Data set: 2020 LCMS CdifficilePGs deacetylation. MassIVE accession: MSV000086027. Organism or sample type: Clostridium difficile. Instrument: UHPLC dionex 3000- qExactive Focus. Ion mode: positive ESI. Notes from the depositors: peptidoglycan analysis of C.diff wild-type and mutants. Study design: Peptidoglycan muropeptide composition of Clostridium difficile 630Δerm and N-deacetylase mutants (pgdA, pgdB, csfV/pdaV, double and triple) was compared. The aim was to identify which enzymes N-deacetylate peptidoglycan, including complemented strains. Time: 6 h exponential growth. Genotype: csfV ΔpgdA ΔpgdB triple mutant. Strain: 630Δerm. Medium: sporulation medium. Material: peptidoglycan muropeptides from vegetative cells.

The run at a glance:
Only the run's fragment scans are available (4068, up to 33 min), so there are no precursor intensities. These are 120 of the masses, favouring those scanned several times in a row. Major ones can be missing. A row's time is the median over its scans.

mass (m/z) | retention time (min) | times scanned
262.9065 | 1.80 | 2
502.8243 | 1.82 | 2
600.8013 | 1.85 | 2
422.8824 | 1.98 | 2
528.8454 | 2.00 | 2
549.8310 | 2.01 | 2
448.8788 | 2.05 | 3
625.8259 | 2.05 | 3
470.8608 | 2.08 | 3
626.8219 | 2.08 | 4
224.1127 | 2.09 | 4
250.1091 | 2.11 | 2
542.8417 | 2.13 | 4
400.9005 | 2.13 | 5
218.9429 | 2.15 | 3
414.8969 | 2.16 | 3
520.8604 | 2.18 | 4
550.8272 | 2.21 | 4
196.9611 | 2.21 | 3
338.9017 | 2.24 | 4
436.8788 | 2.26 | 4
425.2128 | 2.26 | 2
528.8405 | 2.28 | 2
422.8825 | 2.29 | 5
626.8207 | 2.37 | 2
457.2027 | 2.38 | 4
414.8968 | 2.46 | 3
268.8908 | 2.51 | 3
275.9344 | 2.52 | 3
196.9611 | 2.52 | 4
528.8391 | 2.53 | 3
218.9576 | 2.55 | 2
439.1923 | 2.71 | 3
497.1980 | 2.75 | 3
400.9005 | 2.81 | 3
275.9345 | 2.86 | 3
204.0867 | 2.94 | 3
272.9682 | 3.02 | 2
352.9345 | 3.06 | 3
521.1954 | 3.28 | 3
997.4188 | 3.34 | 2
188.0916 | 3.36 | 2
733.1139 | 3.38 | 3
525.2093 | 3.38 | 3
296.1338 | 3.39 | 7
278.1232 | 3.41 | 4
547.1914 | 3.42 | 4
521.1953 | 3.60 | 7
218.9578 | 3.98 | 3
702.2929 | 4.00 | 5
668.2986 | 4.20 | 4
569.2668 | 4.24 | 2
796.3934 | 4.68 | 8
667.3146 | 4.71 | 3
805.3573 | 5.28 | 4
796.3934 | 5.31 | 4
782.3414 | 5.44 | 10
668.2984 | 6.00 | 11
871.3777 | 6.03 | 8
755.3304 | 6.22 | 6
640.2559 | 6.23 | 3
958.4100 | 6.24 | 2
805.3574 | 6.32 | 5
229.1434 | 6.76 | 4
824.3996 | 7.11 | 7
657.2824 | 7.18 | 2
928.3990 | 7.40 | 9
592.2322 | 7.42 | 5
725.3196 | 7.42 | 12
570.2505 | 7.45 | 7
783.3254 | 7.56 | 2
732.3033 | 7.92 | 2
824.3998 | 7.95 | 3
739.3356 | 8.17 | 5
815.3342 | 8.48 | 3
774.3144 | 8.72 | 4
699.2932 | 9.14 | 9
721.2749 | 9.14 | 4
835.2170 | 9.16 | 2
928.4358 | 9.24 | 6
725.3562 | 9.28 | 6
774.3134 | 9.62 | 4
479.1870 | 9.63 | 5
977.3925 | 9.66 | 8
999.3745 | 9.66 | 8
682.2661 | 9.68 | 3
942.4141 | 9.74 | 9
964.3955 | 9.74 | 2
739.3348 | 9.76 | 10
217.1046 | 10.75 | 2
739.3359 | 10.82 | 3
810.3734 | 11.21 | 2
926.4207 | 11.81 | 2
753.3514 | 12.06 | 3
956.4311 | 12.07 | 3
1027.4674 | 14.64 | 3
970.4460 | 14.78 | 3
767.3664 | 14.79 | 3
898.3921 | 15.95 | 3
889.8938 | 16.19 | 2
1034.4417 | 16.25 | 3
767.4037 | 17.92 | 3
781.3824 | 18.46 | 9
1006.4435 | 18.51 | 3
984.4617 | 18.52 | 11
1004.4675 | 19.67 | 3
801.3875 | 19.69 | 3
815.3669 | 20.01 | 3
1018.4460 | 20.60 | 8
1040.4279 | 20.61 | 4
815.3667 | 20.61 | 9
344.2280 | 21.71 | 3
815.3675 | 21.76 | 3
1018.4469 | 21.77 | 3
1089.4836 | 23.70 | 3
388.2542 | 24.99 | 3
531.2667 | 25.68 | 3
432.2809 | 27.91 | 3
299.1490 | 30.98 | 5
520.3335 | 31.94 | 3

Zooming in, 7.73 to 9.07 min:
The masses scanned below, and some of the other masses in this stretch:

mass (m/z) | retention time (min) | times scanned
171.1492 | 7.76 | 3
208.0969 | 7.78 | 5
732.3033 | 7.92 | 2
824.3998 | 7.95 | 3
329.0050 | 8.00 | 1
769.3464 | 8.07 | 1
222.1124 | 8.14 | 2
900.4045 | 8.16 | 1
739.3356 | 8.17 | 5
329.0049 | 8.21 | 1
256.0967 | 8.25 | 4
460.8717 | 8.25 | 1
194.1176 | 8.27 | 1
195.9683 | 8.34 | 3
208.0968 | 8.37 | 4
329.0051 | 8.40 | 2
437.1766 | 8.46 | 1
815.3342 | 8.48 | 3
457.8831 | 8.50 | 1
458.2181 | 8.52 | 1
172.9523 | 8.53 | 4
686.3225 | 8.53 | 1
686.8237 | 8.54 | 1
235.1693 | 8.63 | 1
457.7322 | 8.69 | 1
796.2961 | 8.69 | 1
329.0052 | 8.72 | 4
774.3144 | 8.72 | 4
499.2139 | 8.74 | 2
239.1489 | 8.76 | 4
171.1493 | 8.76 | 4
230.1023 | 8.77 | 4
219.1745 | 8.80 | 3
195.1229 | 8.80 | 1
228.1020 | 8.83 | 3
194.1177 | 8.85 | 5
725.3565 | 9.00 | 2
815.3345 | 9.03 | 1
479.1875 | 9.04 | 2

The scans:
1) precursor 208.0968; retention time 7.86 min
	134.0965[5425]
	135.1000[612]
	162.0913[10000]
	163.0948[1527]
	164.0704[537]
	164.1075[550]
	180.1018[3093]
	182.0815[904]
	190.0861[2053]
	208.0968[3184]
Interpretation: Ion C11H14NO3+, likely [M+H]+ of C11H13NO3; structure open.
Annotated peaks:
  208.0968 = C11H14NO3+ (precursor)
  190.0861 = C11H12NO2+ (H2O lost)
  182.0815 = C9H12NO3+ (C2H2 lost)
  180.1018 = C10H14NO2+ (CO lost)
  164.1075 = C10H14NO+ (CO2 lost)
  164.0704 = C9H10NO2+ (C2H4O lost)
  162.0913 = C10H12NO+ (CH2O2 lost)
  134.0965 = C9H12N+ (C2H2O3 lost)

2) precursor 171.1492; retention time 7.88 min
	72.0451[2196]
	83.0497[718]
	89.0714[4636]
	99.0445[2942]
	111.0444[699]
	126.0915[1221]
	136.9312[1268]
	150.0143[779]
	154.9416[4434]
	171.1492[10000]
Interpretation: Ion C9H19N2O+, likely [M+H]+ of C9H18N2O; structure open.

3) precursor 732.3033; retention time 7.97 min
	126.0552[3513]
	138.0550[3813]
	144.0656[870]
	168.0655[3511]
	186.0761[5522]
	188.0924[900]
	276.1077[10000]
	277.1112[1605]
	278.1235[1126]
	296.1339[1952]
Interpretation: Small ions: 168.0655 C8H10NO3+, 144.0656 C6H10NO3+, 138.0550 C7H8NO2+, 126.0552 C6H8NO2+. Formula: undetermined. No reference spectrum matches.

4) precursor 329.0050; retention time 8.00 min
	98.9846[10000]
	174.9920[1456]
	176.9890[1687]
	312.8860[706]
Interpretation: Ion C10H14KN2O4S2+, likely [M+K]+ of C10H14N2O4S2; structure open. Likely class: Benzene and substituted derivatives.
Annotated peaks:
  176.9890 = C6H6KN2S+ (C4H8O4S lost)
  98.9846 = C2H4KO2+

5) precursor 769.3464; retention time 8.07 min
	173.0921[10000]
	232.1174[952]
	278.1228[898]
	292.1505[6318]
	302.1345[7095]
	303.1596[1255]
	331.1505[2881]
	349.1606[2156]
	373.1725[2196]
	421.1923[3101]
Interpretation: Small ions: 173.0921 C7H13N2O3+. Formula: undetermined. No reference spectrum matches.

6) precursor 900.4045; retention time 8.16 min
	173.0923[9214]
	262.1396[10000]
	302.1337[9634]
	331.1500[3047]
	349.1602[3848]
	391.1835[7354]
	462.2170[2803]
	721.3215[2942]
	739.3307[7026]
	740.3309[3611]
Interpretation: Small ions: 173.0923 C7H13N2O3+. Formula: undetermined. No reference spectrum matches.

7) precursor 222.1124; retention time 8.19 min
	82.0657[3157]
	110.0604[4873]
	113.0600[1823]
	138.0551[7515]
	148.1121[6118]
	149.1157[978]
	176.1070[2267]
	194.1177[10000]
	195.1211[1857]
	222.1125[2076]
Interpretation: Ion C12H16NO3+, likely [M+H]+ of C12H15NO3; structure open.
Annotated peaks:
  222.1125 = C12H16NO3+ (precursor)
  194.1177 = C11H16NO2+ (CO lost)
  176.1070 = C11H14NO+ (CH2O2 lost)
  148.1121 = C10H14N+ (C2H2O3 lost)
  138.0551 = C7H8NO2+ (C5H8O lost)
  113.0600 = C6H9O2+ (C6H7NO lost)
  110.0604 = C6H8NO+ (C6H8O2 lost)
  82.0657 = C5H8N+ (C7H8O3 lost)

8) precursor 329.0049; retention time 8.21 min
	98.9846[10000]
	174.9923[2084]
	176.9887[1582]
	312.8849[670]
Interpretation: Ion C10H14KN2O4S2+, likely [M+K]+ of C10H14N2O4S2; structure open. Likely class: Benzene and substituted derivatives.
Annotated peaks:
  176.9887 = C6H6KN2S+ (C4H8O4S lost)
  98.9846 = C2H4KO2+

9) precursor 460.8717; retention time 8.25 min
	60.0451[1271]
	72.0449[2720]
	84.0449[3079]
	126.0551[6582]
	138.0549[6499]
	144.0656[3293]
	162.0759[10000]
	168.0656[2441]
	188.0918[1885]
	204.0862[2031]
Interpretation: Small ions: 168.0656 C8H10NO3+, 144.0656 C6H10NO3+, 138.0549 C7H8NO2+, 126.0551 C6H8NO2+, 84.0449 C4H6NO+, 72.0449 C3H6NO+, 60.0451 C2H6NO+. Formula: undetermined. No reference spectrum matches.

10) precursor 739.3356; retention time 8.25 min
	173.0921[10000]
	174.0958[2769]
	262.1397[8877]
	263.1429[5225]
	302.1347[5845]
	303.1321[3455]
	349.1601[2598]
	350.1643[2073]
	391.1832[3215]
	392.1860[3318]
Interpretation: Small ions: 173.0921 C7H13N2O3+. Formula: undetermined. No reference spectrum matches.

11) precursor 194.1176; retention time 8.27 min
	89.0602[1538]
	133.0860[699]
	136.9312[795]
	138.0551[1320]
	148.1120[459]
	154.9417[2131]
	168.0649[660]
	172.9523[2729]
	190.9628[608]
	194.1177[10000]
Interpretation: Ion C11H16NO2+, likely [M+H]+ of C11H15NO2; structure open.

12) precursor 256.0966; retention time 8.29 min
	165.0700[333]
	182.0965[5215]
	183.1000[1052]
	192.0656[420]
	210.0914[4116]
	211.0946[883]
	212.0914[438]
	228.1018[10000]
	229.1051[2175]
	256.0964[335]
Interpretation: Ion formula probably C15H14NO3+.
Annotated peaks:
  256.0964 = C15H14NO3+ (precursor)
  228.1018 = C14H14NO2+ (CO lost)
  210.0914 = C14H12NO+ (CH2O2 lost)
  192.0656 = C10H10NO3+ (C5H4 lost)
  182.0965 = C13H12N+ (C2H2O3 lost)

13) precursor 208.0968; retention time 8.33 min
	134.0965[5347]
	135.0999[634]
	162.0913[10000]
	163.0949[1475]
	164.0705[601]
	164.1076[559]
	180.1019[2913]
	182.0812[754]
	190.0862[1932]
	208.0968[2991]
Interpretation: Composition C11H14NO3+; not identified further.
Annotated peaks:
  208.0968 = C11H14NO3+ (precursor)
  190.0862 = C11H12NO2+ (H2O lost)
  182.0812 = C9H12NO3+ (C2H2 lost)
  180.1019 = C10H14NO2+ (CO lost)
  164.1076 = C10H14NO+ (CO2 lost)
  164.0705 = C9H10NO2+ (C2H4O lost)
  162.0913 = C10H12NO+ (CH2O2 lost)
  134.0965 = C9H12N+ (C2H2O3 lost)

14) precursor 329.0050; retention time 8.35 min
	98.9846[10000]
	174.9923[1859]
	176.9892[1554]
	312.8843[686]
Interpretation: Ion C10H14KN2O4S2+, likely [M+K]+ of C10H14N2O4S2; structure open. Likely class: Benzene and substituted derivatives.
Annotated peaks:
  176.9892 = C6H6KN2S+ (C4H8O4S lost)
  98.9846 = C2H4KO2+

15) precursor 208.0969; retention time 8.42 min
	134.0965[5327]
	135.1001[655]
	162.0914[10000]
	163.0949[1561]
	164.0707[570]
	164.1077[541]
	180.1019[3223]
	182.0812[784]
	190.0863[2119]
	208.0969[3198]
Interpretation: Composition C11H14NO3+; not identified further.
Annotated peaks:
  208.0969 = C11H14NO3+ (precursor)
  190.0863 = C11H12NO2+ (H2O lost)
  182.0812 = C9H12NO3+ (C2H2 lost)
  180.1019 = C10H14NO2+ (CO lost)
  164.1077 = C10H14NO+ (CO2 lost)
  164.0707 = C9H10NO2+ (C2H4O lost)
  162.0914 = C10H12NO+ (CH2O2 lost)
  134.0965 = C9H12N+ (C2H2O3 lost)

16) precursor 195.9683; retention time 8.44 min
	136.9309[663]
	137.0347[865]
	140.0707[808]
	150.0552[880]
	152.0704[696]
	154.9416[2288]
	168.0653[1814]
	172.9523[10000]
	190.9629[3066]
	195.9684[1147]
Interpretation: Formula: undetermined. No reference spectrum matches.

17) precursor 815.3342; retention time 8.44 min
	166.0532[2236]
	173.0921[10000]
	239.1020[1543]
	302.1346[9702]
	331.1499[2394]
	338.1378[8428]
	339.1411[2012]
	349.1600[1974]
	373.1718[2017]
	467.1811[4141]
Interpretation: Small ions: 173.0921 C7H13N2O3+. Formula: undetermined. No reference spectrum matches.

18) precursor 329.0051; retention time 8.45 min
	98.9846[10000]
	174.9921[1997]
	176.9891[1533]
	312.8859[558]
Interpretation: Ion C10H14KN2O4S2+, likely [M+K]+ of C10H14N2O4S2; structure open. Likely class: Benzene and substituted derivatives.
Annotated peaks:
  176.9891 = C6H6KN2S+ (C4H8O4S lost)
  98.9846 = C2H4KO2+

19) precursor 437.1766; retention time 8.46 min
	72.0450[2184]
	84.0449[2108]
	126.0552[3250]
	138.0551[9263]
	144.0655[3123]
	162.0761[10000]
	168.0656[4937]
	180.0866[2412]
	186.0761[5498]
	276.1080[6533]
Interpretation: Small ions: 168.0656 C8H10NO3+, 144.0655 C6H10NO3+, 138.0551 C7H8NO2+, 126.0552 C6H8NO2+, 84.0449 C4H6NO+, 72.0450 C3H6NO+. Formula: undetermined. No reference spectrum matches.

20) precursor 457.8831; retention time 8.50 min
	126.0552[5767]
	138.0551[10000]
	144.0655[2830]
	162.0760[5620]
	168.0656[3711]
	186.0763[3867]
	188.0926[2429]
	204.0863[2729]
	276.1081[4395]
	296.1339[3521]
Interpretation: Small ions: 168.0656 C8H10NO3+, 144.0655 C6H10NO3+, 138.0551 C7H8NO2+, 126.0552 C6H8NO2+. Formula: undetermined. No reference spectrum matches.

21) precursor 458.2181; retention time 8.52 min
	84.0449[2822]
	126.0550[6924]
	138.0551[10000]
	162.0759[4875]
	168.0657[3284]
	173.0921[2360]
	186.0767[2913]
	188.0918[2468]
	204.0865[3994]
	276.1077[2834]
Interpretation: Small ions: 173.0921 C7H13N2O3+, 168.0657 C8H10NO3+, 138.0551 C7H8NO2+, 126.0550 C6H8NO2+, 84.0449 C4H6NO+. Formula: undetermined. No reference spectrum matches.

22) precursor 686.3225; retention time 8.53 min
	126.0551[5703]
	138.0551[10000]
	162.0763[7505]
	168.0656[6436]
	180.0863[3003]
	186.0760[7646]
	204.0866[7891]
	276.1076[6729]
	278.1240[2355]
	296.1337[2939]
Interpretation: Small ions: 168.0656 C8H10NO3+, 162.0763 C6H12NO4+, 138.0551 C7H8NO2+, 126.0551 C6H8NO2+. Formula: undetermined. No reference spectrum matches.

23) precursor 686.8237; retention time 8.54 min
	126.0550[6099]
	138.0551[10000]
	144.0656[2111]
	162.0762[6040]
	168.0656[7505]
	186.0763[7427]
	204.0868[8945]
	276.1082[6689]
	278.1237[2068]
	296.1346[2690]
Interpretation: Small ions: 168.0656 C8H10NO3+, 162.0762 C6H12NO4+, 144.0656 C6H10NO3+, 138.0551 C7H8NO2+, 126.0550 C6H8NO2+. Formula: undetermined. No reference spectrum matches.

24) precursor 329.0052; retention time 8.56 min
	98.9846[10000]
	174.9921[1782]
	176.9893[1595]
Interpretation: Ion C10H14KN2O4S2+, likely [M+K]+ of C10H14N2O4S2; structure open. Likely class: Benzene and substituted derivatives.
Annotated peaks:
  176.9893 = C6H6KN2S+ (C4H8O4S lost)
  98.9846 = C2H4KO2+

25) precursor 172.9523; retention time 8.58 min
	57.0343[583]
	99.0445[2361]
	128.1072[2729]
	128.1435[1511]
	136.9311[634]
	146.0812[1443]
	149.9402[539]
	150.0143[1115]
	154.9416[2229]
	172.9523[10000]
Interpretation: Neutral losses: H2O to 154.9416, 2 H2O to 136.9311. Formula: undetermined. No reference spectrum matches.

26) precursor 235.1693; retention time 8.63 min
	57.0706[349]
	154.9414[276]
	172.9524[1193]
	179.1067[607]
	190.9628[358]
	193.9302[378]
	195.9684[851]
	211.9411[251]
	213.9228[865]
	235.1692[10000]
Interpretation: Small ions: 57.0706 C4H9+. Formula: undetermined. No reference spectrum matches.

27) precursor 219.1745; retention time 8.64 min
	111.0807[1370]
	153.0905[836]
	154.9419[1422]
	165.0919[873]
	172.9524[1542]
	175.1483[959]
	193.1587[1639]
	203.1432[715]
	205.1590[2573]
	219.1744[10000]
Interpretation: Composition C15H23O+; not identified further.
Annotated peaks:
  219.1744 = C15H23O+ (precursor)
  205.1590 = C14H21O+ (CH2 lost)
  203.1432 = C14H19O+ (CH4 lost)
  193.1587 = C13H21O+ (C2H2 lost)
  175.1483 = C13H19+ (C2H4O lost)
  111.0807 = C7H11O+ (C8H12 lost)

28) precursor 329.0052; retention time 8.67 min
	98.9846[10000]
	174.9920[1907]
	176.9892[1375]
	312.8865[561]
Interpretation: Ion C10H14KN2O4S2+, likely [M+K]+ of C10H14N2O4S2; structure open. Likely class: Benzene and substituted derivatives.
Annotated peaks:
  176.9892 = C6H6KN2S+ (C4H8O4S lost)
  98.9846 = C2H4KO2+

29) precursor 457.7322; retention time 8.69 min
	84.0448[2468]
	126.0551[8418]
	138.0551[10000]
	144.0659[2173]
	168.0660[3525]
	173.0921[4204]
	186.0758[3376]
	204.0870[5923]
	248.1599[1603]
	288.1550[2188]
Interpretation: Small ions: 173.0921 C7H13N2O3+, 168.0660 C8H10NO3+, 144.0659 C6H10NO3+, 138.0551 C7H8NO2+, 126.0551 C6H8NO2+, 84.0448 C4H6NO+. Formula: undetermined. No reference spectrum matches.

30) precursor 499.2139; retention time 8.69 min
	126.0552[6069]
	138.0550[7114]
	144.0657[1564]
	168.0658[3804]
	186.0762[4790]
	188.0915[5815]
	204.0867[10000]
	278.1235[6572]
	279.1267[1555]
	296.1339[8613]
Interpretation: Small ions: 168.0658 C8H10NO3+, 144.0657 C6H10NO3+, 138.0550 C7H8NO2+, 126.0552 C6H8NO2+. Formula candidates: C23H35N2O8S+ 0.09. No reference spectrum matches.

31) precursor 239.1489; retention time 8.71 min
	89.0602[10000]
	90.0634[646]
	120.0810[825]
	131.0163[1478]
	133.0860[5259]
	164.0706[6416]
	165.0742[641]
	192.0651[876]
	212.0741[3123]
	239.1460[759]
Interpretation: Small ions: 133.0860 C6H13O3+, 120.0810 C8H10N+, 89.0602 C4H9O2+. Formula: undetermined. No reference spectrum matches.

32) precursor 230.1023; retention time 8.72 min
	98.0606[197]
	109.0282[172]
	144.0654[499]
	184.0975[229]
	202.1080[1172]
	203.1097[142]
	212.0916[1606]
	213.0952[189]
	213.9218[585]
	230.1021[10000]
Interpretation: Ion C10H16NO5+, likely [M+H]+ of C10H15NO5; structure open.
Annotated peaks:
  230.1021 = C10H16NO5+ (precursor)
  212.0916 = C10H14NO4+ (H2O lost)
  202.1080 = C9H16NO4+ (CO lost)
  184.0975 = C9H14NO3+ (CH2O2 lost)
  144.0654 = C6H10NO3+ (C4H6O2 lost)
  109.0282 = C6H5O2+ (C4H11NO3 lost)
  98.0606 = C5H8NO+ (C5H8O4 lost)

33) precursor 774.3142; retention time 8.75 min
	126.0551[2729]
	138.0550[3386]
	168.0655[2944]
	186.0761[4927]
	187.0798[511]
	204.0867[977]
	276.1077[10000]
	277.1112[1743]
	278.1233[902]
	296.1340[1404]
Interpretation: Small ions: 168.0655 C8H10NO3+, 138.0550 C7H8NO2+, 126.0551 C6H8NO2+. Formula: undetermined. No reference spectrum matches.

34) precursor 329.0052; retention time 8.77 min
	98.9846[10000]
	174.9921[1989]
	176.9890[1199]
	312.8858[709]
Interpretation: Ion C10H14KN2O4S2+, likely [M+K]+ of C10H14N2O4S2; structure open. Likely class: Benzene and substituted derivatives.
Annotated peaks:
  176.9890 = C6H6KN2S+ (C4H8O4S lost)
  98.9846 = C2H4KO2+

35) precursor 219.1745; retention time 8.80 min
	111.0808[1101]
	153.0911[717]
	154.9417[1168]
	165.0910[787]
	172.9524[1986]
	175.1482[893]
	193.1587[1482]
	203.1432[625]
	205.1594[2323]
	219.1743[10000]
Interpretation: Composition C15H23O+; not identified further.
Annotated peaks:
  219.1743 = C15H23O+ (precursor)
  205.1594 = C14H21O+ (CH2 lost)
  203.1432 = C14H19O+ (CH4 lost)
  193.1587 = C13H21O+ (C2H2 lost)
  175.1482 = C13H19+ (C2H4O lost)
  111.0808 = C7H11O+ (C8H12 lost)

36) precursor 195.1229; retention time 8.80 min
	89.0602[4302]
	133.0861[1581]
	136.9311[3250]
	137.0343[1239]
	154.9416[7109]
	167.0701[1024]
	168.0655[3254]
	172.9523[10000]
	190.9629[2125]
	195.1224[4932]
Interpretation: Small ions: 133.0861 C6H13O3+, 89.0602 C4H9O2+. Formula: undetermined. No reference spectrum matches.

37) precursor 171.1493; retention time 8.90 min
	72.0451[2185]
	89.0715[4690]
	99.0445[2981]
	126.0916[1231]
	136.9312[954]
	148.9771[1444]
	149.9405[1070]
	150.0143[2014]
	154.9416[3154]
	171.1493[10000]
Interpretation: Ion C9H19N2O+, likely [M+H]+ of C9H18N2O; structure open.

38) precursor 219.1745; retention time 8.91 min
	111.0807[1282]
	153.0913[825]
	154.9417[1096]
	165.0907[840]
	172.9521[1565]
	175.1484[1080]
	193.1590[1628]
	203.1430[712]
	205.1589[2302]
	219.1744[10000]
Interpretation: Composition C15H23O+; not identified further.
Annotated peaks:
  219.1744 = C15H23O+ (precursor)
  205.1589 = C14H21O+ (CH2 lost)
  203.1430 = C14H19O+ (CH4 lost)
  193.1590 = C13H21O+ (C2H2 lost)
  175.1484 = C13H19+ (C2H4O lost)
  111.0807 = C7H11O+ (C8H12 lost)

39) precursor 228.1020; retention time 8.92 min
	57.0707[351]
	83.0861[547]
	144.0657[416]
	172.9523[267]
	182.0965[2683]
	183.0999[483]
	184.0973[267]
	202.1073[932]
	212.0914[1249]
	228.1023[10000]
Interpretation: Ion C14H14NO2+, likely [M+H]+ of C14H13NO2; structure open.

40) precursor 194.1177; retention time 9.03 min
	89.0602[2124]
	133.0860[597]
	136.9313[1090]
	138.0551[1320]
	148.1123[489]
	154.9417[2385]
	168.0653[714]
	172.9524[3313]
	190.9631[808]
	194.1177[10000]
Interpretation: Ion C11H16NO2+, likely [M+H]+ of C11H15NO2; structure open.

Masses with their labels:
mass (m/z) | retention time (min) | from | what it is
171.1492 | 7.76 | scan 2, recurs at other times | probably C9H18N2O [M+H]+ (perhaps background, or a peak's tail)
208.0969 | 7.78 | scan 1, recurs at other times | probably C11H13NO3 [M+H]+ (perhaps background, or a peak's tail)
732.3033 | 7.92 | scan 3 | not assigned
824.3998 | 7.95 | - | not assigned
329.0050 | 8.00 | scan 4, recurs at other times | probably C10H14N2O4S2 [M+K]+ (perhaps background, or a peak's tail)
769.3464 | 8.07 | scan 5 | not assigned
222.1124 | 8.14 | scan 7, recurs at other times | probably C12H15NO3 [M+H]+ (perhaps background, or a peak's tail)
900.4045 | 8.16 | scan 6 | not assigned
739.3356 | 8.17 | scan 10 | not assigned
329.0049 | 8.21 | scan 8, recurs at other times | probably C10H14N2O4S2 [M+K]+ (perhaps background, or a peak's tail)
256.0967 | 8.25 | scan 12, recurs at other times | tentatively C15H14NO3+ (perhaps background, or a peak's tail)
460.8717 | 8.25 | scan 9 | not assigned
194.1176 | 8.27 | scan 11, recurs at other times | probably C11H15NO2 [M+H]+ (perhaps background, or a peak's tail)
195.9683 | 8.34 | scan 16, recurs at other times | not assigned (perhaps background, or a peak's tail)
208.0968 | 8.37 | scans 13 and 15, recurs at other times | C11H14NO3+ (perhaps background, or a peak's tail)
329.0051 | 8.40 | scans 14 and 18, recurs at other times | probably C10H14N2O4S2 [M+K]+ (perhaps background, or a peak's tail)
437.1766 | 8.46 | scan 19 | not assigned
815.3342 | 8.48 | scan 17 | not assigned
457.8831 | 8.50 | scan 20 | not assigned
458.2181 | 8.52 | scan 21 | not assigned
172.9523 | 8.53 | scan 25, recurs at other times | not assigned (perhaps background, or a peak's tail)
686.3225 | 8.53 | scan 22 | not assigned
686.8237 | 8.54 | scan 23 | not assigned
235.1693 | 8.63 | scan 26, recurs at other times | not assigned (perhaps background, or a peak's tail)
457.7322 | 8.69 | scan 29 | not assigned
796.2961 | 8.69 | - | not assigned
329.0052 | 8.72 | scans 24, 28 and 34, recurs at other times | probably C10H14N2O4S2 [M+K]+ (perhaps background, or a peak's tail)
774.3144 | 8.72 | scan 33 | not assigned
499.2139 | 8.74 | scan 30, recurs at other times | not assigned (perhaps background, or a peak's tail)
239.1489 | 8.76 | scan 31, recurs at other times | not assigned (perhaps background, or a peak's tail)
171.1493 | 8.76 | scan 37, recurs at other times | probably C9H18N2O [M+H]+ (perhaps background, or a peak's tail)
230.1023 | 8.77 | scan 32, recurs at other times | probably C10H15NO5 [M+H]+ (perhaps background, or a peak's tail)
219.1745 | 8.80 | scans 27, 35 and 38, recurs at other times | C15H23O+ (perhaps background, or a peak's tail)
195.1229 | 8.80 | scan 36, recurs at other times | not assigned (perhaps background, or a peak's tail)
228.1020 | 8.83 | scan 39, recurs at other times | probably C14H13NO2 [M+H]+ (perhaps background, or a peak's tail)
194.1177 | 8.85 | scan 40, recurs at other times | probably C11H15NO2 [M+H]+ (perhaps background, or a peak's tail)
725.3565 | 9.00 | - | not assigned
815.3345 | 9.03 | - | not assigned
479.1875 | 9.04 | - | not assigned